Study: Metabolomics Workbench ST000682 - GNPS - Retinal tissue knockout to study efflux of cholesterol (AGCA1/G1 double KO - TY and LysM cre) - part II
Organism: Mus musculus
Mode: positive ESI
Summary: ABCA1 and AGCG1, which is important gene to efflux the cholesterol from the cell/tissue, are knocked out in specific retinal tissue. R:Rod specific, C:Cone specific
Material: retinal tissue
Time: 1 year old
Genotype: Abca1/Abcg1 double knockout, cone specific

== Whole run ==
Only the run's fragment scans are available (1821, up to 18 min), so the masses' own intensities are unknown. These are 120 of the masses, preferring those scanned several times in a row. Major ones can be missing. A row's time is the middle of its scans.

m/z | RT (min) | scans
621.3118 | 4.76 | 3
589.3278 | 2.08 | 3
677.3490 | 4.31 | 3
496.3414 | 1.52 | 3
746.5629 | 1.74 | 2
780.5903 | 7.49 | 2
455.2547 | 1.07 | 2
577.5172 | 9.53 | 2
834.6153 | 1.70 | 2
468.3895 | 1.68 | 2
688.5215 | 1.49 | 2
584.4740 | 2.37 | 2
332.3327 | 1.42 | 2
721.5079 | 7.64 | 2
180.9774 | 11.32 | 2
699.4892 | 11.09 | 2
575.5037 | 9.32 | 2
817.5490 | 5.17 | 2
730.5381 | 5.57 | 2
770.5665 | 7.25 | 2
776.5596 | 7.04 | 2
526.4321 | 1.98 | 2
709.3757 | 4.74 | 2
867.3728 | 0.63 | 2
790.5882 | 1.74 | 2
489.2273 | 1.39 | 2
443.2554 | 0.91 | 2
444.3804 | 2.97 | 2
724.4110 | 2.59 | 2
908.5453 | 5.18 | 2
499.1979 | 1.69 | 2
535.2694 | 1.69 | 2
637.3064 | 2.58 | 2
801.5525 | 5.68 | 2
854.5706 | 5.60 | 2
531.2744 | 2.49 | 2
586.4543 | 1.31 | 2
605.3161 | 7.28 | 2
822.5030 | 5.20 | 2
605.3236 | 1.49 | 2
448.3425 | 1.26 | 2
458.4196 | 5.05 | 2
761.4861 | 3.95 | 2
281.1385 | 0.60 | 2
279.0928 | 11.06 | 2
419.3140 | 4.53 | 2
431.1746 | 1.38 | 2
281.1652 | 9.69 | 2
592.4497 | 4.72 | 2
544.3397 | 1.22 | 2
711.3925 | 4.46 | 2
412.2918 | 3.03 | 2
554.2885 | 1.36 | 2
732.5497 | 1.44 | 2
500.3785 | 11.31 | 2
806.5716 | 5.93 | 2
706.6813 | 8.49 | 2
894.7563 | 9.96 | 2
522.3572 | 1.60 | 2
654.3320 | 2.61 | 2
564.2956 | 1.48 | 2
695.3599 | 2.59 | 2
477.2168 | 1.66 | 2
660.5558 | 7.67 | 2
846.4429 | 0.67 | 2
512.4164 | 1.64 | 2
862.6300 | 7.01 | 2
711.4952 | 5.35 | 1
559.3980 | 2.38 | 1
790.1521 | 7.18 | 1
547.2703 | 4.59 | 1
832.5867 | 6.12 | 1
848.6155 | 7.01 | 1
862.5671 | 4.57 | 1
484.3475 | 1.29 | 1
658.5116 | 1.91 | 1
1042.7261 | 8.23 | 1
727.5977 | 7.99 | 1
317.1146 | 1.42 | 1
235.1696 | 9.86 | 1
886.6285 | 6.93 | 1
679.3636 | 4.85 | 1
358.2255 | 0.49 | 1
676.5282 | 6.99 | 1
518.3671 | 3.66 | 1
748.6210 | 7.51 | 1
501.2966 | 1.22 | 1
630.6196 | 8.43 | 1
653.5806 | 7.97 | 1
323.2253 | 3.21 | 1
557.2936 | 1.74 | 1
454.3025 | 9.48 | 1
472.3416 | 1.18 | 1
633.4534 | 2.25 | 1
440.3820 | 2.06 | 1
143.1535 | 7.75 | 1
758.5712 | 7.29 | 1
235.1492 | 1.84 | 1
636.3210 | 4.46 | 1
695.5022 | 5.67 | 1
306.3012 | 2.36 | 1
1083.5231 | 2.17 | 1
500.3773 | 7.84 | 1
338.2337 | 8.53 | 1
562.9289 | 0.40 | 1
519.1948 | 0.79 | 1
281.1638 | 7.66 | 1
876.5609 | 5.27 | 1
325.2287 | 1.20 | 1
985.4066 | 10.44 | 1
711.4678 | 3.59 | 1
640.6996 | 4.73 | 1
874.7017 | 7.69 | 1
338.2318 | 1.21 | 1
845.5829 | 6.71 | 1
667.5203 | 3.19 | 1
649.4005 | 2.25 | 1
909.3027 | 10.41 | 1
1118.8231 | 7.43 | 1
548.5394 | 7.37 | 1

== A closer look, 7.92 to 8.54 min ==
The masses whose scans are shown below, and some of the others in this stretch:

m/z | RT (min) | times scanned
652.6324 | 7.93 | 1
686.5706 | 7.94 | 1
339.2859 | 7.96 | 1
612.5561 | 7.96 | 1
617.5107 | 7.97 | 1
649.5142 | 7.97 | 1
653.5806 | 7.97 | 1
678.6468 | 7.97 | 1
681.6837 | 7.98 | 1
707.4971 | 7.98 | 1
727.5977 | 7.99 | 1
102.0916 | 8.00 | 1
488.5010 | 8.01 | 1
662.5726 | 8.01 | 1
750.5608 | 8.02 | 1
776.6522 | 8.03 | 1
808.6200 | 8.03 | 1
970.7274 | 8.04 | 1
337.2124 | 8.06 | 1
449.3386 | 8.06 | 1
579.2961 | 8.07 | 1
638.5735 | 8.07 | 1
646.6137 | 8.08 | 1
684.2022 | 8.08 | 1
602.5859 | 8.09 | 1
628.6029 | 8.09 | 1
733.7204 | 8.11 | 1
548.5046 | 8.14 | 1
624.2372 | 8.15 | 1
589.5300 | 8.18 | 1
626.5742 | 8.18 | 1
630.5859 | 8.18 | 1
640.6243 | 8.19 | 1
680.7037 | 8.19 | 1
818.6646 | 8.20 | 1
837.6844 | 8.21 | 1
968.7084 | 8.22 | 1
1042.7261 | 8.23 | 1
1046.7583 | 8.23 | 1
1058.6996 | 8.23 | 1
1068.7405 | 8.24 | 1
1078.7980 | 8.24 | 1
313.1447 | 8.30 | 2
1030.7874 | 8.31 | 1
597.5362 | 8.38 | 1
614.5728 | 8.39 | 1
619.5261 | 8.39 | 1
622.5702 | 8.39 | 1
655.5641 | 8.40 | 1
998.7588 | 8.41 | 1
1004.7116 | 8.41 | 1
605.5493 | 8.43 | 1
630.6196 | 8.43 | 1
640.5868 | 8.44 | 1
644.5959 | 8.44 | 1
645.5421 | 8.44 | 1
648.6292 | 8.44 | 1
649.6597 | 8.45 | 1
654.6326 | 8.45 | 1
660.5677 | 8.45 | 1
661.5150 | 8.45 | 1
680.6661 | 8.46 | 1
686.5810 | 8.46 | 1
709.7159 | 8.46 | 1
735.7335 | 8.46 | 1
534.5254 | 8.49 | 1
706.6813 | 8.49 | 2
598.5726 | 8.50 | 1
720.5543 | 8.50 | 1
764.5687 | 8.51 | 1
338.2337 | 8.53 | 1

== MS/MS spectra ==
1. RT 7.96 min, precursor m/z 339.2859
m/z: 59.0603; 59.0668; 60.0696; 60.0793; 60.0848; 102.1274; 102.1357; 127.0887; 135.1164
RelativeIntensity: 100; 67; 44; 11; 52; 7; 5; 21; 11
Small ions: 135.1164 C10H15+, 102.1274 C6H16N+, 59.0603 C2H7N2+. No confident formula. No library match.

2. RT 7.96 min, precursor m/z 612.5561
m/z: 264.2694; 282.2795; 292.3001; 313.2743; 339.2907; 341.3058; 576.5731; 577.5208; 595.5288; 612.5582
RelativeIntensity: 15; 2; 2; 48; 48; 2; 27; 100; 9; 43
Level 3: DG 16:0_18:1 | C37H70O5 | [M+NH4]+.
Peak formulas, by exact mass: 264.2694 C18H34N+ | 313.2743 C19H37O3+ | 339.2907 C21H39O3+ | 577.5208 C37H69O4+ loss of H2O + NH3 | 595.5288 C37H71O5+ loss of NH3 | 612.5582 C37H74NO5+ precursor

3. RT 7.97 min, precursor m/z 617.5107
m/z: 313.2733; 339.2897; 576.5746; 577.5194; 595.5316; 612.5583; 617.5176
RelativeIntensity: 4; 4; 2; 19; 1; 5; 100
Comes out with scan 2, and the two masses fit one molecule, C37H70O5, as [M+NH4]+ there and [M+Na]+ here. Without that clue: Tentative formulas, best first: C39H69O5+, score 0.09. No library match.

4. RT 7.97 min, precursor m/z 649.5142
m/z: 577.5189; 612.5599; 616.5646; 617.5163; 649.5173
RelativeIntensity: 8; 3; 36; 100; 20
Reads as inorganic or metal-containing ion. Confidence 0.65.

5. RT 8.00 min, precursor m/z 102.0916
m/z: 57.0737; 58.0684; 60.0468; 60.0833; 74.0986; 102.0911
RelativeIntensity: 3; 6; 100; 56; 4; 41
Ion formula probably C5H12NO+.

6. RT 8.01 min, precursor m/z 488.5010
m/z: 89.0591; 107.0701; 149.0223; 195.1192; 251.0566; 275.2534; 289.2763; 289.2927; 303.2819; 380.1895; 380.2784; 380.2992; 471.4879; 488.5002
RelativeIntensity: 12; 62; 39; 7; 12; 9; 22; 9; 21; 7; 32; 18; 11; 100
Small ions: 107.0701 C4H11O3+, 89.0591 C4H9O2+. No confident formula. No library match.

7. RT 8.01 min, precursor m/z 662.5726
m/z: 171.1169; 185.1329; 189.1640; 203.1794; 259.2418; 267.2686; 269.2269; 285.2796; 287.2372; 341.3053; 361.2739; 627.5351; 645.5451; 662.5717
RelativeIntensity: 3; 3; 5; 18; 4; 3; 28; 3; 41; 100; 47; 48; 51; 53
DG 18:0_20:4, C41H72O5, [M+NH4]+; diacylglycerol by its class-specific fragments. Chain lengths come from the fragments; sn-positions and double-bond positions are open.
Peak formulas, by exact mass: 189.1640 C14H21+ | 203.1794 C15H23+ | 259.2418 C19H31+ | 269.2269 C20H29+ | 287.2372 C20H31O+ | 341.3053 C21H41O3+ | 361.2739 C23H37O3+ | 627.5351 C41H71O4+ loss of H2O + NH3 | 645.5451 C41H73O5+ loss of NH3 | 662.5717 C41H76NO5+ precursor

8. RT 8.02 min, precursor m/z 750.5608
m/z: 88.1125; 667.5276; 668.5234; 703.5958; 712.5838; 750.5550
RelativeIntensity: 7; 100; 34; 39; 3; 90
Small ions: 88.1125 C5H14N+. Tentative formulas, best first: C40H81NO9P+, score 0.20. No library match.

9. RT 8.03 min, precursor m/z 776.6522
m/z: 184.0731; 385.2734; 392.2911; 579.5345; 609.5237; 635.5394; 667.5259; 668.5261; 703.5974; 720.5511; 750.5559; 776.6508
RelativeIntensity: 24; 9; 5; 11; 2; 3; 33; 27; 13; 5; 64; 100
Ion formula probably C44H91NO7P+.

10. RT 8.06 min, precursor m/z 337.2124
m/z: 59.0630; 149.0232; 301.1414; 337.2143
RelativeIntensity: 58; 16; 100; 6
Reads as metal adduct ion. Confidence 0.54.

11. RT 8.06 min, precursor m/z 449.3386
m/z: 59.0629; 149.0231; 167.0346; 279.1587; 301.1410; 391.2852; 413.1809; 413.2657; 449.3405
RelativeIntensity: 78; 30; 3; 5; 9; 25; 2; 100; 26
Ion formula probably C31H45O2+. May be an in-source fragment. Much of the strong signal is not assigned to this ion.

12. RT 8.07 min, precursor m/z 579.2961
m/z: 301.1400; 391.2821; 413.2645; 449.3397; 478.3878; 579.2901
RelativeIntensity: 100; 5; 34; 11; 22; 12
Composition C32H44NaO8+; not identified further. Confidence 0.98.
Peak formulas, by exact mass: 301.1400 C16H22NaO4+ | 413.2645 C24H38NaO4+ | 579.2901 C32H44NaO8+ precursor

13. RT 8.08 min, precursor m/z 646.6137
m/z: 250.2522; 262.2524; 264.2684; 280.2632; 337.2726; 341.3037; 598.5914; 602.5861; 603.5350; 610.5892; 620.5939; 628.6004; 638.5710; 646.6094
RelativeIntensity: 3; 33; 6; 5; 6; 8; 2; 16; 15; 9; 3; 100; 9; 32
C42H80NO3+; most likely C42H79NO3 as [M+H]+. No structure assigned. Confidence 0.95. Likely class: Sphingolipids.
Peak formulas, by exact mass: 262.2524 C18H32N+ | 264.2684 C18H34N+ | 280.2632 C18H34NO+ | 337.2726 C21H37O3+ | 341.3037 C21H41O3+ | 602.5861 C40H76NO2+ loss of C2H4O | 610.5892 C42H76NO+ loss of 2 H2O | 628.6004 C42H78NO2+ loss of H2O | 646.6094 C42H80NO3+ precursor

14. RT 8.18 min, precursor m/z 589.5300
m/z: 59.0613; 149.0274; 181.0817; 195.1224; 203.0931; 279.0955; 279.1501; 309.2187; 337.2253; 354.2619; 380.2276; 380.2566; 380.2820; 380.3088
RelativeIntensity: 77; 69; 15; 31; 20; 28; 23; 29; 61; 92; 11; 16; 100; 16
Composition C37H69N2O3+; not identified further. Another ion of the same compound would help confirm this. Much of the strong signal is not assigned to this ion.

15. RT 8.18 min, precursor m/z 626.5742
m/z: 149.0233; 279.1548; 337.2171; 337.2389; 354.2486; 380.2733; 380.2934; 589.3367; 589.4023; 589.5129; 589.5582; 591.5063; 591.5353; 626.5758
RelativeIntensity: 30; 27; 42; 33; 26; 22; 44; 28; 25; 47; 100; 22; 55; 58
Ion formula probably C38H76NO5+.

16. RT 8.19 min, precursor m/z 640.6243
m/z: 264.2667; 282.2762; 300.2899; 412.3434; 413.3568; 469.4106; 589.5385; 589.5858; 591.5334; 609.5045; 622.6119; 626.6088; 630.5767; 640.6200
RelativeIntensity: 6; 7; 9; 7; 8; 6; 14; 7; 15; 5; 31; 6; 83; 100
C40H82NO4+; most likely C40H81NO4 as [M+H]+. No structure assigned.

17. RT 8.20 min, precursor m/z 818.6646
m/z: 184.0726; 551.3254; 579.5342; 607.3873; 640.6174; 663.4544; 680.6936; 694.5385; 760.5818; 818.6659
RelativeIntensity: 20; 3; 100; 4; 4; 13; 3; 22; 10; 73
Ion formula probably C46H93NO8P+. Confidence 0.86.
Peak formulas, by exact mass: 184.0726 C5H15NO4P+ | 579.5342 C37H71O4+ | 694.5385 C37H77NO8P+ | 760.5818 C42H83NO8P+ loss of C4H10 | 818.6659 C46H93NO8P+ precursor

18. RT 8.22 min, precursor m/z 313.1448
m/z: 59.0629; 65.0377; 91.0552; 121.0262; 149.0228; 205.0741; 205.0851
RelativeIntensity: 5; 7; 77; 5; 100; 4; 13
Likely Benzyl butyl phthalate, CCCCOC(=O)c1ccccc1C(=O)OCc1ccccc1 or a close isomer (C19H20O4, [M+H]+). Confidence 0.81. Likely class: Benzene and substituted derivatives.
Structure candidates for C19H20O4 [M+H]+, most likely first: Benzyl butyl phthalate, CCCCOC(=O)c1ccccc1C(=O)OCc1ccccc1: 0.45 | other: 0.55
Peak formulas, by exact mass: 65.0377 C5H5+ | 91.0552 C7H7+ | 149.0228 C8H5O3+ | 205.0851 C12H13O3+

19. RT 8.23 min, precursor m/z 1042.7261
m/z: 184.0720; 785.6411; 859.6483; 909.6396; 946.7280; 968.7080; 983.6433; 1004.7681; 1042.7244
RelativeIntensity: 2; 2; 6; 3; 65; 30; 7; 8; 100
Composition C62H102NNaO8P+; not identified further. This scan alone may not settle the call.

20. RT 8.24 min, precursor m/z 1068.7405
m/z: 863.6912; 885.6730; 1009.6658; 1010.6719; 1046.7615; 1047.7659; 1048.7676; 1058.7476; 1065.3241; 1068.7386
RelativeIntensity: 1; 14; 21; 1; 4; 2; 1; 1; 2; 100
C64H104NNaO8P+; most likely C64H104NO8P as [M+Na]+. No structure assigned. Confidence 0.77.
Peak formulas, by exact mass: 1009.6658 C61H95NaO8P+ loss of C3H9N | 1068.7386 C64H104NNaO8P+ precursor

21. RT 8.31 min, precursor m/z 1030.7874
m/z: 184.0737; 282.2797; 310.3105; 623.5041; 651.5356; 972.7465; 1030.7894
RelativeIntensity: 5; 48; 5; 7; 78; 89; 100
Ion formula probably C61H109NO9P+. Confidence 0.54.
Peak formulas, by exact mass: 184.0737 C5H15NO4P+ | 282.2797 C18H36NO+ | 310.3105 C20H40NO+ | 972.7465 C58H103NO8P+ loss of C3H6O | 1030.7894 C61H109NO9P+ precursor

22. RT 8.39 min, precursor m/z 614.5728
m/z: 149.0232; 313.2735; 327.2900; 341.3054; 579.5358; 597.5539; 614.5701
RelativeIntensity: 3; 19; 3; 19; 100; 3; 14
Ion formula probably C37H76NO5+.
Peak formulas, by exact mass: 313.2735 C19H37O3+ | 341.3054 C21H41O3+ | 579.5358 C37H71O4+ loss of H2O + NH3 | 614.5701 C37H76NO5+ precursor

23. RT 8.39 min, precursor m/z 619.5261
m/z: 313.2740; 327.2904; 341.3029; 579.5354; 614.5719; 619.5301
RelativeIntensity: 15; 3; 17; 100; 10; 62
Ion formula probably C37H72NaO5+.
Peak formulas, by exact mass: 313.2740 C19H37O3+ | 341.3029 C21H41O3+ | 619.5301 C37H72NaO5+ precursor

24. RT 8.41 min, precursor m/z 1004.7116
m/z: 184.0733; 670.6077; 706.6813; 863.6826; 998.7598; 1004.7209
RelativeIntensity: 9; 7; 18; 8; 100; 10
Ion formula probably C61H99NO8P+. This scan alone may not settle the call. Much of the strong signal is not assigned to this ion.

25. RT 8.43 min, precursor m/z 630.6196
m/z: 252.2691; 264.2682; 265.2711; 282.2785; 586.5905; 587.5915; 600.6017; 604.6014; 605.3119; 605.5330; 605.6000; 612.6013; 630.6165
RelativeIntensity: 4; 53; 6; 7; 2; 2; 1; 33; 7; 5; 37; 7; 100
Composition C42H80NO2+; not identified further. Confidence 0.96. Likely class: Sphingolipids. This scan alone may not settle the call.
Peak formulas, by exact mass: 252.2691 C17H34N+ | 264.2682 C18H34N+ | 282.2785 C18H36NO+ | 604.6014 C40H78NO2+ loss of C2H2 | 630.6165 C42H80NO2+ precursor

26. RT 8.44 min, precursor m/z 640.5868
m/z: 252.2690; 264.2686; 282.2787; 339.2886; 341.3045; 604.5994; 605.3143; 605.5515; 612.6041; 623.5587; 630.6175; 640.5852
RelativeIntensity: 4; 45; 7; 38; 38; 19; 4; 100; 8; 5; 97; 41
Composition C39H78NO5+; not identified further. Confidence 1.00. Likely class: Glycerolipids.
Peak formulas, by exact mass: 252.2690 C17H34N+ | 264.2686 C18H34N+ | 282.2787 C18H36NO+ | 339.2886 C21H39O3+ | 341.3045 C21H41O3+ | 605.5515 C39H73O4+ loss of H2O + NH3 | 623.5587 C39H75O5+ loss of NH3 | 640.5852 C39H78NO5+ precursor

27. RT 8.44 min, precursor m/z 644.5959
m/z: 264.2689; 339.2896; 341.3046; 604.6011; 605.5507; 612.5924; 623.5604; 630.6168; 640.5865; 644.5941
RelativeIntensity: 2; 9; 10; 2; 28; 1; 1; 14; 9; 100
Ion formula probably C40H79NNaO3+.

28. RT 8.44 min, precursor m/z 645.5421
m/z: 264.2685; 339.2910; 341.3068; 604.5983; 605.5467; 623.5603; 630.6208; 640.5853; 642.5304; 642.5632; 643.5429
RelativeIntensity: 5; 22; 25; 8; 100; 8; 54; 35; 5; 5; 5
C39H74NaO5+; most likely C39H74O5 as [M+Na]+. No structure assigned. Confidence 0.98.
Peak formulas, by exact mass: 339.2910 C21H39O3+ | 341.3068 C21H41O3+

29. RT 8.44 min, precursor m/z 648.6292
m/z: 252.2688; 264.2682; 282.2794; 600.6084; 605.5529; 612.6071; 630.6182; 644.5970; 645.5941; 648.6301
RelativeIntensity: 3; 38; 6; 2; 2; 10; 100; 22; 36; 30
Fragments are those of a ceramide. Mass fits Cer 18:1;O2/24:1, C42H81NO3, as [M+H]+.
Peak formulas, by exact mass: 264.2682 C18H34N+ | 282.2794 C18H36NO+ | 612.6071 C42H78NO+ loss of 2 H2O | 630.6182 C42H80NO2+ loss of H2O | 648.6301 C42H82NO3+ precursor

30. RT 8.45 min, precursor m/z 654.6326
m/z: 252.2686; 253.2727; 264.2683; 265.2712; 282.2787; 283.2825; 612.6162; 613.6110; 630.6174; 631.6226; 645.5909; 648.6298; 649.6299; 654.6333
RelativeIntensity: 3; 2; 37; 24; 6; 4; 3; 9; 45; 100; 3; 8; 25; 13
Reads as inorganic or metal-containing ion. Confidence 0.65.

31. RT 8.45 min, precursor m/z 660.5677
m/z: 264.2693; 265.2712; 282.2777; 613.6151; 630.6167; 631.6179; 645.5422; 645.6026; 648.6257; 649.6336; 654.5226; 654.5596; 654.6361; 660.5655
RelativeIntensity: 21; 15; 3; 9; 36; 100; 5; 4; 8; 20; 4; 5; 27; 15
Reads as inorganic or metal-containing ion. Confidence 0.65.

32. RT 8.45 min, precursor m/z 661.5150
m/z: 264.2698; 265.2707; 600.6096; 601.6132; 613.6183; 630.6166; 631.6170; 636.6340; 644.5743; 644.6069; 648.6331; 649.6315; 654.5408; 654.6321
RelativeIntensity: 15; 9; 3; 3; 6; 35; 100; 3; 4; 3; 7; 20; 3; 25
Appears at about the same time as scan 28, and together they fit one molecule, C39H74O5, as [M+Na]+ there and [M+K]+ here. So this ion is probably C39H74KO5+.

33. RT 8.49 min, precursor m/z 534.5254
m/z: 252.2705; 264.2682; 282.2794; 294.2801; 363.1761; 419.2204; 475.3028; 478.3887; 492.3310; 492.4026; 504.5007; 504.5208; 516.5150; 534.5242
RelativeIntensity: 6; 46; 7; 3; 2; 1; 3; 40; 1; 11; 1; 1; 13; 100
Composition C35H68NO2+; not identified further. Confidence 0.97. Likely class: Sphingolipids. This scan alone may not settle the call.
Peak formulas, by exact mass: 264.2682 C18H34N+ | 282.2794 C18H36NO+ | 294.2801 C19H36NO+ | 516.5150 C35H66NO+ loss of H2O | 534.5242 C35H68NO2+ precursor

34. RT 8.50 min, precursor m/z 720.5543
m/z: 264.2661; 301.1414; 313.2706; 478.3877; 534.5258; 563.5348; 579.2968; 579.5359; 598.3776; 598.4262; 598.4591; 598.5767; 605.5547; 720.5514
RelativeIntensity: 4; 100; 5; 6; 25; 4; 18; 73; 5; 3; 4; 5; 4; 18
Level 3: PE 34:0 | C39H78NO8P | [M+H]+. Only the total of carbons and double bonds is known.
Peak formulas, by exact mass: 301.1414 C11H26O7P+ | 534.5258 C35H68NO2+ | 579.5359 C37H71O4+ | 598.5767 C37H76NO4+ | 720.5514 C39H79NO8P+ precursor

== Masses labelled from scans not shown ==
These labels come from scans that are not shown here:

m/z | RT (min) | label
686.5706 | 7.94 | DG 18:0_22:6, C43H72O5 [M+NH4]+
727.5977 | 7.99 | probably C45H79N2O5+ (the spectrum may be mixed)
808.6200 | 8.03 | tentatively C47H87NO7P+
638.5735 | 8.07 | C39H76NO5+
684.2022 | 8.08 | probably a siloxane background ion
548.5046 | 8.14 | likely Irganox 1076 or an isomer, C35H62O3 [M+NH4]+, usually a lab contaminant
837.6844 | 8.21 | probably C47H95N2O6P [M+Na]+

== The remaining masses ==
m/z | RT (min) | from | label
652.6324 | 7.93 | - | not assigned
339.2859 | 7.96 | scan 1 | not assigned
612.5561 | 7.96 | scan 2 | DG 16:0_18:1, C37H70O5 [M+NH4]+
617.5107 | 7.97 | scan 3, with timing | probably [M+Na]+ of the molecule that gives 612.5561 (DG 16:0_18:1)
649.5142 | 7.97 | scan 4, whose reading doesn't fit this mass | not assigned
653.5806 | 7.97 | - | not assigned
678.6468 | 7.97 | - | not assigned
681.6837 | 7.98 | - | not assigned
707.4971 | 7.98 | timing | probably [M+K]+ of the molecule that gives 686.5706 (DG 18:0_22:6)
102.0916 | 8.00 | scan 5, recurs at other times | tentatively C5H12NO+ (perhaps background, or a peak's tail)
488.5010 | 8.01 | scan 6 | not assigned
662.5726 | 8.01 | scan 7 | DG 18:0_20:4, C41H72O5 [M+NH4]+
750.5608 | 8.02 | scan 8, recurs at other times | not assigned (perhaps background, or a peak's tail)
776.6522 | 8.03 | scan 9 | tentatively C44H91NO7P+
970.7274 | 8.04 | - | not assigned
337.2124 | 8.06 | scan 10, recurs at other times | probably a metal adduct ion (perhaps background, or a peak's tail)
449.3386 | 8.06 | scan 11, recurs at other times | tentatively C31H45O2+ (the spectrum may be mixed) (perhaps background, or a peak's tail)
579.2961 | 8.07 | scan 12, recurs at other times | C32H44NaO8+ (perhaps background, or a peak's tail)
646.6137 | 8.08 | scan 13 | probably C42H79NO3 [M+H]+
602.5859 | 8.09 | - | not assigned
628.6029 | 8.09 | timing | probably [M+H-H2O]+ of the molecule that gives 646.6137 (C42H79NO3)
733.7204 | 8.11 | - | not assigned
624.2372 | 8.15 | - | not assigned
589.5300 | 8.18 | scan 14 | probably C37H69N2O3+ (the spectrum may be mixed)
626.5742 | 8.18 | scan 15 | tentatively C38H76NO5+
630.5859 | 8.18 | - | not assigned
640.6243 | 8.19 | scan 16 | probably C40H81NO4 [M+H]+
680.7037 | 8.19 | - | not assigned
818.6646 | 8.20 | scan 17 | tentatively C46H93NO8P+
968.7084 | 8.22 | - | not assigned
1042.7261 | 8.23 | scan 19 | probably C62H102NNaO8P+
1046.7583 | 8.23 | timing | probably [M+H]+ of the molecule that gives 1068.7405 (C64H104NO8P)
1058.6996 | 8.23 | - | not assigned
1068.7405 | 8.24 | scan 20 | probably C64H104NO8P [M+Na]+
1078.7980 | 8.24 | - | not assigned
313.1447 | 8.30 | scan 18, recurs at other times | likely Benzyl butyl phthalate or an isomer, C19H20O4 [M+H]+, usually a lab contaminant (perhaps background, or a peak's tail)
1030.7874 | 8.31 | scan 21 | tentatively C61H109NO9P+
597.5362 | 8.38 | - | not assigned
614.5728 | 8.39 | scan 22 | tentatively C37H76NO5+
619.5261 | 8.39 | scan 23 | tentatively C37H72NaO5+
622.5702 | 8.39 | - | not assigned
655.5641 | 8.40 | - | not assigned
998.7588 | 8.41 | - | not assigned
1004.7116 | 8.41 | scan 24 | tentatively C61H99NO8P+ (the spectrum may be mixed)
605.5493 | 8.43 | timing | probably [M+H-H2O]+ of the molecule that gives 645.5421 (C39H74O5)
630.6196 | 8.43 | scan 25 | probably C42H80NO2+
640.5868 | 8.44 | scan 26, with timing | probably [M+NH4]+ of the molecule that gives 645.5421 (C39H74O5)
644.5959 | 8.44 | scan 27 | tentatively C40H79NNaO3+
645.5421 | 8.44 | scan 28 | probably C39H74O5 [M+Na]+
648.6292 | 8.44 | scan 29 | Cer 18:1;O2/24:1, C42H81NO3 [M+H]+
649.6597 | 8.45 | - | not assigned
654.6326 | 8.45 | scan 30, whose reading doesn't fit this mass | not assigned
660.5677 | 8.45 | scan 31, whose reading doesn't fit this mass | not assigned
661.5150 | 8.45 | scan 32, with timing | probably [M+K]+ of the molecule that gives 645.5421 (C39H74O5)
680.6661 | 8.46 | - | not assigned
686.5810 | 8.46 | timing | probably [M+K]+ of the molecule that gives 648.6292 (Cer 18:1;O2/24:1)
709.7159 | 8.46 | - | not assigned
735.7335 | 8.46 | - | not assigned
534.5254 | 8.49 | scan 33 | probably C35H68NO2+
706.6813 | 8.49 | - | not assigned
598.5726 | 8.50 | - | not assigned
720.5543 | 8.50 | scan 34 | PE 34:0, C39H78NO8P [M+H]+
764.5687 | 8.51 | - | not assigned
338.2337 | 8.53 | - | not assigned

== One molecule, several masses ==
- At 7.94 min, 2 masses probably come from one molecule, DG 18:0_22:6 (C43H72O5): 686.5706 [M+NH4]+ and 707.4971 [M+K]+.
- At 7.96 min, 2 masses probably come from one molecule, DG 16:0_18:1 (C37H70O5): 612.5561 [M+NH4]+ and 617.5107 [M+Na]+.
- At 8.08 min, 2 masses probably come from one molecule, C42H79NO3: 646.6137 [M+H]+ and 628.6029 [M+H-H2O]+.
- At 8.24 min, 2 masses probably come from one molecule, C64H104NO8P: 1068.7405 [M+Na]+ and 1046.7583 [M+H]+.
- At 8.44 min, 4 masses probably come from one molecule, C39H74O5: 645.5421 [M+Na]+, 640.5868 [M+NH4]+, 661.5150 [M+K]+ and 605.5493 [M+H-H2O]+.
- At 8.44 min, 2 masses probably come from one molecule, Cer 18:1;O2/24:1 (C42H81NO3): 648.6292 [M+H]+ and 686.5810 [M+K]+.